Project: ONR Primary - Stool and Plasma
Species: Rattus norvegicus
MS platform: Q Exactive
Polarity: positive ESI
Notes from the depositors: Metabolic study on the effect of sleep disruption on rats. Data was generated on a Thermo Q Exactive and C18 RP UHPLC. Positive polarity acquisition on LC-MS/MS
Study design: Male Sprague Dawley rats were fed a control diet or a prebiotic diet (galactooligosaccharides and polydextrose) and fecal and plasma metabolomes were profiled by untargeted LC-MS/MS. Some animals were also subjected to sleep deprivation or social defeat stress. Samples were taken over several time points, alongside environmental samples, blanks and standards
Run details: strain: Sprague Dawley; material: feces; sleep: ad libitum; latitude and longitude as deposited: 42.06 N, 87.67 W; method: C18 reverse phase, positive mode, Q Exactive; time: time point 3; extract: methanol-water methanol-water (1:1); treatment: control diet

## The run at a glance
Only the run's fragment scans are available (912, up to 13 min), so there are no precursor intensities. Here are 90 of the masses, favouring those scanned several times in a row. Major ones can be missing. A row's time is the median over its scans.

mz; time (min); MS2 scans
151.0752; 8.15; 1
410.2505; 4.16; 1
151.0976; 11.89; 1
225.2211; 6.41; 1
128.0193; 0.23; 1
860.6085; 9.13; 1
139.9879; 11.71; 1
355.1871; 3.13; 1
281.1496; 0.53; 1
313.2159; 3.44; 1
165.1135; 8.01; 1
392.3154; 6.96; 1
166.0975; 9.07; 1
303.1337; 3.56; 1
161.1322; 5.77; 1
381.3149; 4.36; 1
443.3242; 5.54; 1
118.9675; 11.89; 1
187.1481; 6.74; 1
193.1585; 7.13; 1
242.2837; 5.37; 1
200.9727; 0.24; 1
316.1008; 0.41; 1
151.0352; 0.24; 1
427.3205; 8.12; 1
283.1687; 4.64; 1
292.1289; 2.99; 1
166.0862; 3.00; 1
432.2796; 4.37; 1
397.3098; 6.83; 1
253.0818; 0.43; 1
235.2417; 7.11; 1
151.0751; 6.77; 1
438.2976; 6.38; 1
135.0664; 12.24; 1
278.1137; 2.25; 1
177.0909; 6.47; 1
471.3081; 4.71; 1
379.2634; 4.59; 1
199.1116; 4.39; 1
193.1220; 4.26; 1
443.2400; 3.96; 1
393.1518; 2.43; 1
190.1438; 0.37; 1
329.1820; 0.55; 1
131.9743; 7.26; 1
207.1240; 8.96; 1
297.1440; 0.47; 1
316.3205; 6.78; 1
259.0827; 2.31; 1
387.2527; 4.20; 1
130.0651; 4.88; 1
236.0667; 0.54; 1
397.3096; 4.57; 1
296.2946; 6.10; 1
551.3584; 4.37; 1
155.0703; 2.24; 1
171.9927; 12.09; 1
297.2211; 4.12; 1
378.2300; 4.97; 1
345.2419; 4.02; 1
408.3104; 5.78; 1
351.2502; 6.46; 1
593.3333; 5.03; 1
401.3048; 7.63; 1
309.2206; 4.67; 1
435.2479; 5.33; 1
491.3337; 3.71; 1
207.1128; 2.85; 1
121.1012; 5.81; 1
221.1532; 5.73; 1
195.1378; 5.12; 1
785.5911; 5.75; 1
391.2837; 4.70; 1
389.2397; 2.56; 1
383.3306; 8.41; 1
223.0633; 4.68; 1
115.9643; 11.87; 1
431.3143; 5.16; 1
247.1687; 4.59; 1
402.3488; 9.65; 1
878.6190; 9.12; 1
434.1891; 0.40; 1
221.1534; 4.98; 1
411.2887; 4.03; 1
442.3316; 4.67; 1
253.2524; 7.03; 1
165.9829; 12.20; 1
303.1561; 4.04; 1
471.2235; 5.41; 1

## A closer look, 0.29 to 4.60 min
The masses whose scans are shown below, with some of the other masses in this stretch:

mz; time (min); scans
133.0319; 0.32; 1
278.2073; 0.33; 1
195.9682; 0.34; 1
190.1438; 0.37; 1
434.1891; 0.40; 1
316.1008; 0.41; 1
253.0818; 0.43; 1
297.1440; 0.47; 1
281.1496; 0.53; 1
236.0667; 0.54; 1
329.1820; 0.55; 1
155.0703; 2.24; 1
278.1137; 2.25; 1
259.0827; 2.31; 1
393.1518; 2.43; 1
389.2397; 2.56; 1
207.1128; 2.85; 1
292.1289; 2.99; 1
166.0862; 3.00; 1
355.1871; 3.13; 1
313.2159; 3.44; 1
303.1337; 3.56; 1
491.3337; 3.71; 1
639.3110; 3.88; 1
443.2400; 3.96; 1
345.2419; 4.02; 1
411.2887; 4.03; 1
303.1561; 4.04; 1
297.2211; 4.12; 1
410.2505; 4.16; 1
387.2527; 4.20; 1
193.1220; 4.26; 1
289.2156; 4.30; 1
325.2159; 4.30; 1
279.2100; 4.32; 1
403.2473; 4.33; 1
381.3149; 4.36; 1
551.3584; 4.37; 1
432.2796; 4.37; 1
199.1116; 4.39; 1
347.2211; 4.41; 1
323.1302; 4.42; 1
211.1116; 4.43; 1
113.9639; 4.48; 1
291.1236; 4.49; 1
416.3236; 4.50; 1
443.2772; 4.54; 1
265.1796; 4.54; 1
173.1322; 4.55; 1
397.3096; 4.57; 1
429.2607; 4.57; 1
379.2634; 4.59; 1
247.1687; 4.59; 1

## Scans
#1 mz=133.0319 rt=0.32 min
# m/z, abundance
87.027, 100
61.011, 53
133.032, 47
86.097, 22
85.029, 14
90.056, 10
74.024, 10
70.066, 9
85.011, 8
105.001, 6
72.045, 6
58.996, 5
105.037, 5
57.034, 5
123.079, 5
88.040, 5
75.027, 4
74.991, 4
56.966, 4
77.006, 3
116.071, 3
Precursor loses CH2O2 to 87.027, CH4S to 85.029. By mass alone: 85.029 C4H5O2+, 72.045 C3H6NO+. Formula: undetermined. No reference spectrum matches.

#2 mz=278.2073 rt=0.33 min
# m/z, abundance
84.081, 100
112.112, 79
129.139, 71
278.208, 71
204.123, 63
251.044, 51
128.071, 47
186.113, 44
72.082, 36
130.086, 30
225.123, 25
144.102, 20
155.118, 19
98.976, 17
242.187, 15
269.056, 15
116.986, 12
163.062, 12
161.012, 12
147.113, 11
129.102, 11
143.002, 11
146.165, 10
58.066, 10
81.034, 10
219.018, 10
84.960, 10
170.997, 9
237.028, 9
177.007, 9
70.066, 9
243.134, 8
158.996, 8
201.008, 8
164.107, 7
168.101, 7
Best ion formula, uncertain: C12H28N3O4+.
Fragment ions:
- 58.066 = C3H8N+
- 70.066 = C4H8N+
- 72.082 = C4H10N+
- 81.034 = C5H5O+
- 84.081 = C5H10N+
- 112.112 = C7H14N+
- 128.071 = C6H10NO2+
- 129.102 = C6H13N2O+
- 129.139 = C7H17N2+
- 130.086 = C6H12NO2+
- 144.102 = C7H14NO2+
- 146.165 = C7H20N3+
- 147.113 = C6H15N2O2+
- 164.107 = C10H14NO+
- 168.101 = C9H14NO2+
- 186.113 = C9H16NO3+
- 204.123 = C9H18NO4+ (loss of C3H10N2)
- 242.187 = C12H24N3O2+ (loss of 2 H2O)
- 278.208 = precursor
Chance of each structure for C12H27N3O4 [M+H]+:
- NCCCNCCCCNCC(=O)C(O)C(O)CO (in silico) 0.07
- NCCCNCCCCNC(=O)CC(O)C(O)CO (in silico) 0.04
- other 0.89

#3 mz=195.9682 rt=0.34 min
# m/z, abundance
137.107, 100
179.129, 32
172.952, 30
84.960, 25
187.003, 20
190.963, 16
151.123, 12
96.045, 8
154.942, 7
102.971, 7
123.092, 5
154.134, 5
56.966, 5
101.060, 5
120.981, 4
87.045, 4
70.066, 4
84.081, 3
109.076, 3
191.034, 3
Formula: undetermined. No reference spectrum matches.

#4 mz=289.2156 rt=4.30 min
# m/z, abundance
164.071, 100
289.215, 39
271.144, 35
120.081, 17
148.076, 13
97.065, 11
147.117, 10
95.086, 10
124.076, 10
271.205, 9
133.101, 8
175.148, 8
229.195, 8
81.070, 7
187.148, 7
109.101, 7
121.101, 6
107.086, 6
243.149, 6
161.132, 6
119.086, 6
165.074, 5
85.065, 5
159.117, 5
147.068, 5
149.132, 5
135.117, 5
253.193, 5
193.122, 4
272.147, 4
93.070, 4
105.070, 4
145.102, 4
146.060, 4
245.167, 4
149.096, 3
By mass alone: 161.132 C12H17+, 159.117 C12H15+, 147.117 C11H15+, 133.101 C10H13+, 121.101 C9H13+, 119.086 C9H11+, 109.101 C8H13+, 107.086 C8H11+, 97.065 C6H9O+, 95.086 C7H11+, 85.065 C5H9O+, 81.070 C6H9+. Formula: undetermined. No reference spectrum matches.

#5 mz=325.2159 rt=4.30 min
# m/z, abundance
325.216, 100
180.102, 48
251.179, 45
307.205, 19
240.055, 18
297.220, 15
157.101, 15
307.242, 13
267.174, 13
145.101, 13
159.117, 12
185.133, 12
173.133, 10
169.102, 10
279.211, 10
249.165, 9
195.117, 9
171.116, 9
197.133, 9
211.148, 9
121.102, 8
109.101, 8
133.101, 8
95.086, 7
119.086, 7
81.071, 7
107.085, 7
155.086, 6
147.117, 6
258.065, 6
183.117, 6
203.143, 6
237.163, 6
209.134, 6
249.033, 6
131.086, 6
The ion is C22H29O2+.
Fragment ions:
- 81.071 = C6H9+
- 95.086 = C7H11+
- 107.085 = C8H11+
- 109.101 = C8H13+
- 119.086 = C9H11+
- 121.102 = C9H13+
- 131.086 = C10H11+
- 133.101 = C10H13+
- 145.101 = C11H13+
- 147.117 = C11H15+
- 155.086 = C12H11+
- 157.101 = C12H13+
- 159.117 = C12H15+
- 169.102 = C13H13+
- 171.116 = C13H15+
- 173.133 = C13H17+
- 183.117 = C14H15+
- 185.133 = C14H17+
- 195.117 = C15H15+
- 197.133 = C15H17+
- 203.143 = C14H19O+
- 209.134 = C16H17+
- 211.148 = C16H19+
- 249.165 = C19H21+ (loss of C3H8O2)
- 251.179 = C19H23+ (loss of C3H6O2)
- 267.174 = C19H23O+ (loss of C3H6O)
- 279.211 = C21H27+ (loss of CH2O2)
- 307.205 = C22H27O+ (loss of H2O)
- 325.216 = precursor

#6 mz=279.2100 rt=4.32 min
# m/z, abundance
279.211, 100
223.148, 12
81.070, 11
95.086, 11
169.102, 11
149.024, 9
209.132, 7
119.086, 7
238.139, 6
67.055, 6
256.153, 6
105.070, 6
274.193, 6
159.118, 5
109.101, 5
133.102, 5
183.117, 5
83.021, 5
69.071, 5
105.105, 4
Best ion formula, uncertain: C21H27+.
Fragment ions:
- 67.055 = C5H7+
- 69.071 = C5H9+
- 81.070 = C6H9+
- 95.086 = C7H11+
- 105.070 = C8H9+
- 109.101 = C8H13+
- 119.086 = C9H11+
- 133.102 = C10H13+
- 159.118 = C12H15+
- 169.102 = C13H13+
- 183.117 = C14H15+ (loss of C7H12)
- 209.132 = C16H17+ (loss of C5H10)
- 223.148 = C17H19+ (loss of C4H8)
- 279.211 = precursor
Chance of each structure for C21H30O2 [M+H-2H2O]+:
- C#CC1CC2CC(O)CCC2(C)C2CCC3(C)C(=O)CCC3C12 0.12
- 3alpha-Ethynyl-3-hydroxy-5alpha-androstan-17-one, C#CC1(O)CCC2(C)C(CCC3C4CCC(=O)C4(C)CCC32)C1 0.03
- other 0.85

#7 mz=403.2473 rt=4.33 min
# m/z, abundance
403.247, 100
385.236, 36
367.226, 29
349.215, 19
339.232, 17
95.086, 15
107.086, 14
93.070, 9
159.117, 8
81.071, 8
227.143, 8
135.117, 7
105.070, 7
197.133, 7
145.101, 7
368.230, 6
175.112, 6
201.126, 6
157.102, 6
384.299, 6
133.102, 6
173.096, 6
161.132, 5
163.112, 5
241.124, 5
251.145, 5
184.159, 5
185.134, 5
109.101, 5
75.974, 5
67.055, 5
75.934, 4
The ion is C24H35O5+. Class: Steroids and steroid derivatives.
Fragment ions:
- 67.055 = C5H7+
- 81.071 = C6H9+
- 93.070 = C7H9+
- 95.086 = C7H11+
- 105.070 = C8H9+
- 107.086 = C8H11+
- 109.101 = C8H13+
- 133.102 = C10H13+
- 135.117 = C10H15+
- 145.101 = C11H13+
- 157.102 = C12H13+
- 159.117 = C12H15+
- 161.132 = C12H17+
- 163.112 = C11H15O+
- 173.096 = C12H13O+
- 175.112 = C12H15O+
- 185.134 = C14H17+
- 197.133 = C15H17+
- 227.143 = C16H19O+
- 241.124 = C16H17O2+
- 339.232 = C23H31O2+ (loss of CH2O2 + H2O)
- 367.226 = C24H31O3+ (loss of 2 H2O)
- 403.247 = precursor

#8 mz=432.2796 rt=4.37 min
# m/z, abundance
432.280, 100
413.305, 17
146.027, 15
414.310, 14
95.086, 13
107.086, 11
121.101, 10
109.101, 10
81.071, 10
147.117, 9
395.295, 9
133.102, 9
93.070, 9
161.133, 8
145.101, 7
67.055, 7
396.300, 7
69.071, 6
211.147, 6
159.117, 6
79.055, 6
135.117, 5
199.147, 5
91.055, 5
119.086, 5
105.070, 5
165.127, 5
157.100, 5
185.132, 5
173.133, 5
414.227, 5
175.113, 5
C24H40NaO5+; most likely C24H40O5 as [M+Na]+. No structure assigned. Class: Steroids and steroid derivatives. What was isolated is the M+1 isotope of that ion.

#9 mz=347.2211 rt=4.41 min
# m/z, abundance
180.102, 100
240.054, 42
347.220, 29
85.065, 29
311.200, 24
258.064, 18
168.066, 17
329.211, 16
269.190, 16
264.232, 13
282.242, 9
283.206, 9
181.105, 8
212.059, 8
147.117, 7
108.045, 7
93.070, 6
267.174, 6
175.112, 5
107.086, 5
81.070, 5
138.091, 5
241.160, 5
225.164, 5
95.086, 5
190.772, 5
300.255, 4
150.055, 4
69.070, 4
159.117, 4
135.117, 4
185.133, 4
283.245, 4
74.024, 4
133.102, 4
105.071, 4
C21H31O4+; most likely C21H30O4 as [M+H]+. No structure assigned. Some main peaks are unassigned, so the spectrum may be mixed.

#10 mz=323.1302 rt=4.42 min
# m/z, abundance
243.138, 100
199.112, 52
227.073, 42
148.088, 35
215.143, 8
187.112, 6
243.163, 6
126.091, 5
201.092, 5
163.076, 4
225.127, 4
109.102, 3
Tentative formulas, best first: C17H23O4S+ 0.61. Top candidate: [M+H]+ of C17H22O4S. Assuming C17H23O4S+: assigned ions: 243.138 C16H19O2+, 227.073 C11H15O3S+, 225.127 C16H17O+, 215.143 C15H19O+, 201.092 C13H13O2+, 199.112 C14H15O+, 187.112 C13H15O+, 163.076 C10H11O2+. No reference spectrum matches.

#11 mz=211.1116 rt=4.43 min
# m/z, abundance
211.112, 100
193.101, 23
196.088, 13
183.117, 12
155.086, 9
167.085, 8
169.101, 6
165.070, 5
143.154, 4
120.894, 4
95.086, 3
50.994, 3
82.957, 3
C15H15O+; most likely C15H14O as [M+H]+. No structure assigned.
Fragment ions:
- 95.086 = C7H11+
- 155.086 = C12H11+ (loss of C3H4O)
- 165.070 = C13H9+ (loss of C2H6O)
- 167.085 = C13H11+ (loss of C2H4O)
- 169.101 = C13H13+ (loss of C2H2O)
- 183.117 = C14H15+ (loss of CO)
- 193.101 = C15H13+ (loss of H2O)
- 196.088 = C14H12O+•
- 211.112 = precursor

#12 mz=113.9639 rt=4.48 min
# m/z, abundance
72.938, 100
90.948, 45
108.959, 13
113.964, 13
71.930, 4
Likely iron adduct ion: FeC2H4NO+.

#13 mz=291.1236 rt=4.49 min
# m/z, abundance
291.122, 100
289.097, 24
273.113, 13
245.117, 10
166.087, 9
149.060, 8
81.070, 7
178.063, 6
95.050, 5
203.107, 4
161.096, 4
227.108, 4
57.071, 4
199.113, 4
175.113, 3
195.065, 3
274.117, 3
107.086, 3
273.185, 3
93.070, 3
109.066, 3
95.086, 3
Reads as metal adduct ion.

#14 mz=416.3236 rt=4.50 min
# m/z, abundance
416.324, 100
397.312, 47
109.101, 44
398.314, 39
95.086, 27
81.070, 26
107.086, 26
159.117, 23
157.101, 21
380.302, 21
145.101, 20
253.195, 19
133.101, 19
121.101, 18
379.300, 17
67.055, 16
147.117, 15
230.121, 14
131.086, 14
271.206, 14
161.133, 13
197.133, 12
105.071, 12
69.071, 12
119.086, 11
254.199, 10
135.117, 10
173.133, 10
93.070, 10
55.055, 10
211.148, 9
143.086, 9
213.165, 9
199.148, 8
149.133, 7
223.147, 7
The ion is C27H43O3+. Class: Steroids and steroid derivatives. What was isolated is the M+1 isotope of that ion.

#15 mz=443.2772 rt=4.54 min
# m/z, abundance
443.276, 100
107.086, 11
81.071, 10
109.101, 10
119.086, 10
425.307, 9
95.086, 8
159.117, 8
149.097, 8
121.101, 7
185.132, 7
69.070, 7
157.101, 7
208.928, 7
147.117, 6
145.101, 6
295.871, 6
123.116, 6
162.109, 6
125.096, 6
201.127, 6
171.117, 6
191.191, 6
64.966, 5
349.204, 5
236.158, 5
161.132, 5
Best ion formula, uncertain: C25H40NaO5+.
Fragment ions:
- 69.070 = C5H9+
- 81.071 = C6H9+
- 95.086 = C7H11+
- 107.086 = C8H11+
- 109.101 = C8H13+
- 119.086 = C9H11+
- 121.101 = C9H13+
- 123.116 = C9H15+
- 125.096 = C8H13O+
- 145.101 = C11H13+
- 147.117 = C11H15+
- 149.097 = C10H13O+
- 157.101 = C12H13+
- 159.117 = C12H15+
- 161.132 = C12H17+
- 171.117 = C13H15+
- 185.132 = C14H17+
- 443.276 = precursor

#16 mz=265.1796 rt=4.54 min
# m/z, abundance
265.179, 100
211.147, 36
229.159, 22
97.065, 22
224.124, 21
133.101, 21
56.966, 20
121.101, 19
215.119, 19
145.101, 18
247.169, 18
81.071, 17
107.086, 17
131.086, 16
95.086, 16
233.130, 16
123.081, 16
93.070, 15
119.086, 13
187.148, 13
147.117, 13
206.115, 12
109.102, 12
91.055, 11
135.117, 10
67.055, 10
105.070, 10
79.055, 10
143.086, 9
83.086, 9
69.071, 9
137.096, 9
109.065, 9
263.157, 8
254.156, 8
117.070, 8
The ion is C16H25O3+.
Fragment ions:
- 67.055 = C5H7+
- 69.071 = C5H9+
- 79.055 = C6H7+
- 81.071 = C6H9+
- 83.086 = C6H11+
- 91.055 = C7H7+
- 93.070 = C7H9+
- 95.086 = C7H11+
- 97.065 = C6H9O+
- 105.070 = C8H9+
- 107.086 = C8H11+
- 109.065 = C7H9O+
- 109.102 = C8H13+
- 117.070 = C9H9+
- 119.086 = C9H11+
- 121.101 = C9H13+
- 123.081 = C8H11O+
- 131.086 = C10H11+
- 133.101 = C10H13+
- 135.117 = C10H15+
- 137.096 = C9H13O+
- 143.086 = C11H11+
- 145.101 = C11H13+
- 147.117 = C11H15+
- 187.148 = C14H19+ (loss of C2H6O3)
- 229.159 = C16H21O+ (loss of 2 H2O)
- 247.169 = C16H23O2+ (loss of H2O)
- 265.179 = precursor

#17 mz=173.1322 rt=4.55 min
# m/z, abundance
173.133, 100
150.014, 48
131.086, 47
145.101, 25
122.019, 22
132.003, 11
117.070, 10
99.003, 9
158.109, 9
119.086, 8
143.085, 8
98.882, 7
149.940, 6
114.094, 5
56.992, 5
The ion is C13H17+. A better scan would help confirm this.

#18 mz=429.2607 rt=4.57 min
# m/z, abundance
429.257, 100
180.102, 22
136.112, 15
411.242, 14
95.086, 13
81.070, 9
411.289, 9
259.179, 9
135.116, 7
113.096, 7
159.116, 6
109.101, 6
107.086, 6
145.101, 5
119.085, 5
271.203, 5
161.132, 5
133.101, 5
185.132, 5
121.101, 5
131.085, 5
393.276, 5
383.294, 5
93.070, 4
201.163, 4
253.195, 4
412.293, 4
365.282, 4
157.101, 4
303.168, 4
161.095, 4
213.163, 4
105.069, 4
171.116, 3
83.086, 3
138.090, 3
By mass alone: 145.101 C11H13+, 136.112 C9H14N+, 133.101 C10H13+, 131.085 C10H11+, 121.101 C9H13+, 119.085 C9H11+, 113.096 C7H13O+, 109.101 C8H13+, 107.086 C8H11+, 105.069 C8H9+, 95.086 C7H11+, 93.070 C7H9+, 83.086 C6H11+, 81.070 C6H9+. Formula: undetermined. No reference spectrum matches.

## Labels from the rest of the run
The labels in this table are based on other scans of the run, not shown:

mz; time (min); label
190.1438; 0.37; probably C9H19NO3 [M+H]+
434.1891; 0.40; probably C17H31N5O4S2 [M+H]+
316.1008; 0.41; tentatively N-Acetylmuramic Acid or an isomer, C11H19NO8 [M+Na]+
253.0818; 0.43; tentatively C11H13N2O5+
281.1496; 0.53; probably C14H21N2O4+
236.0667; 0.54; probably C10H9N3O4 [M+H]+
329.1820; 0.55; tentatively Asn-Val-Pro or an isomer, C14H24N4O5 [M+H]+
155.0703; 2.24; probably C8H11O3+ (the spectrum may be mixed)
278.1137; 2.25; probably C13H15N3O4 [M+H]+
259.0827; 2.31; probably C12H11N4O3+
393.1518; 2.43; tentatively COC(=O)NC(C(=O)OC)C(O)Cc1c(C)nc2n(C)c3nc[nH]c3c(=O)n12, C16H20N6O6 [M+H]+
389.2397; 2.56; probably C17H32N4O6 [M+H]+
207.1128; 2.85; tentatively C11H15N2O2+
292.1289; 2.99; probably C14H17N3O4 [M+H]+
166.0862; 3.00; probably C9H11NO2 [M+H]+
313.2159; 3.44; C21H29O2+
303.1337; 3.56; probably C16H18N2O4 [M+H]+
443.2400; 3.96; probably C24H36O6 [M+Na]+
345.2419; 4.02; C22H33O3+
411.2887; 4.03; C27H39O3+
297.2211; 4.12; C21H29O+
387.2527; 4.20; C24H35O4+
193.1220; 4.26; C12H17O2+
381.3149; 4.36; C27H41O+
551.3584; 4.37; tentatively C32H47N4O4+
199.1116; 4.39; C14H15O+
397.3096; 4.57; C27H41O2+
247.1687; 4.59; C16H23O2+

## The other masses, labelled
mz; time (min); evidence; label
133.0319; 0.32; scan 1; unknown
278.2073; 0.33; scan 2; tentatively C12H28N3O4+
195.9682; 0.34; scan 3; unknown
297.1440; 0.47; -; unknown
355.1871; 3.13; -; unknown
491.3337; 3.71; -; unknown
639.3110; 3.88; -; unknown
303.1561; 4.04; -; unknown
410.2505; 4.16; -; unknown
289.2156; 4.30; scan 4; unknown
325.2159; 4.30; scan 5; C22H29O2+
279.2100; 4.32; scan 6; tentatively C21H27+
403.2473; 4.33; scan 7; C24H35O5+
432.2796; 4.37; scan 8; perhaps an isotope peak of C24H40NaO5+
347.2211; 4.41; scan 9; probably C21H30O4 [M+H]+ (the spectrum may be mixed)
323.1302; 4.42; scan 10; unknown
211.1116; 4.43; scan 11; probably C15H14O [M+H]+
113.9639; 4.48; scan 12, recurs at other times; probably an iron adduct ion (perhaps background, or a peak's tail)
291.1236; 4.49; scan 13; probably a metal adduct ion
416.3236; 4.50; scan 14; perhaps an isotope peak of C27H43O3+
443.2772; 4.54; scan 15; tentatively C25H40NaO5+
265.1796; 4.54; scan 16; C16H25O3+
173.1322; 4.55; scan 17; probably C13H17+
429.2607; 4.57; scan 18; unknown
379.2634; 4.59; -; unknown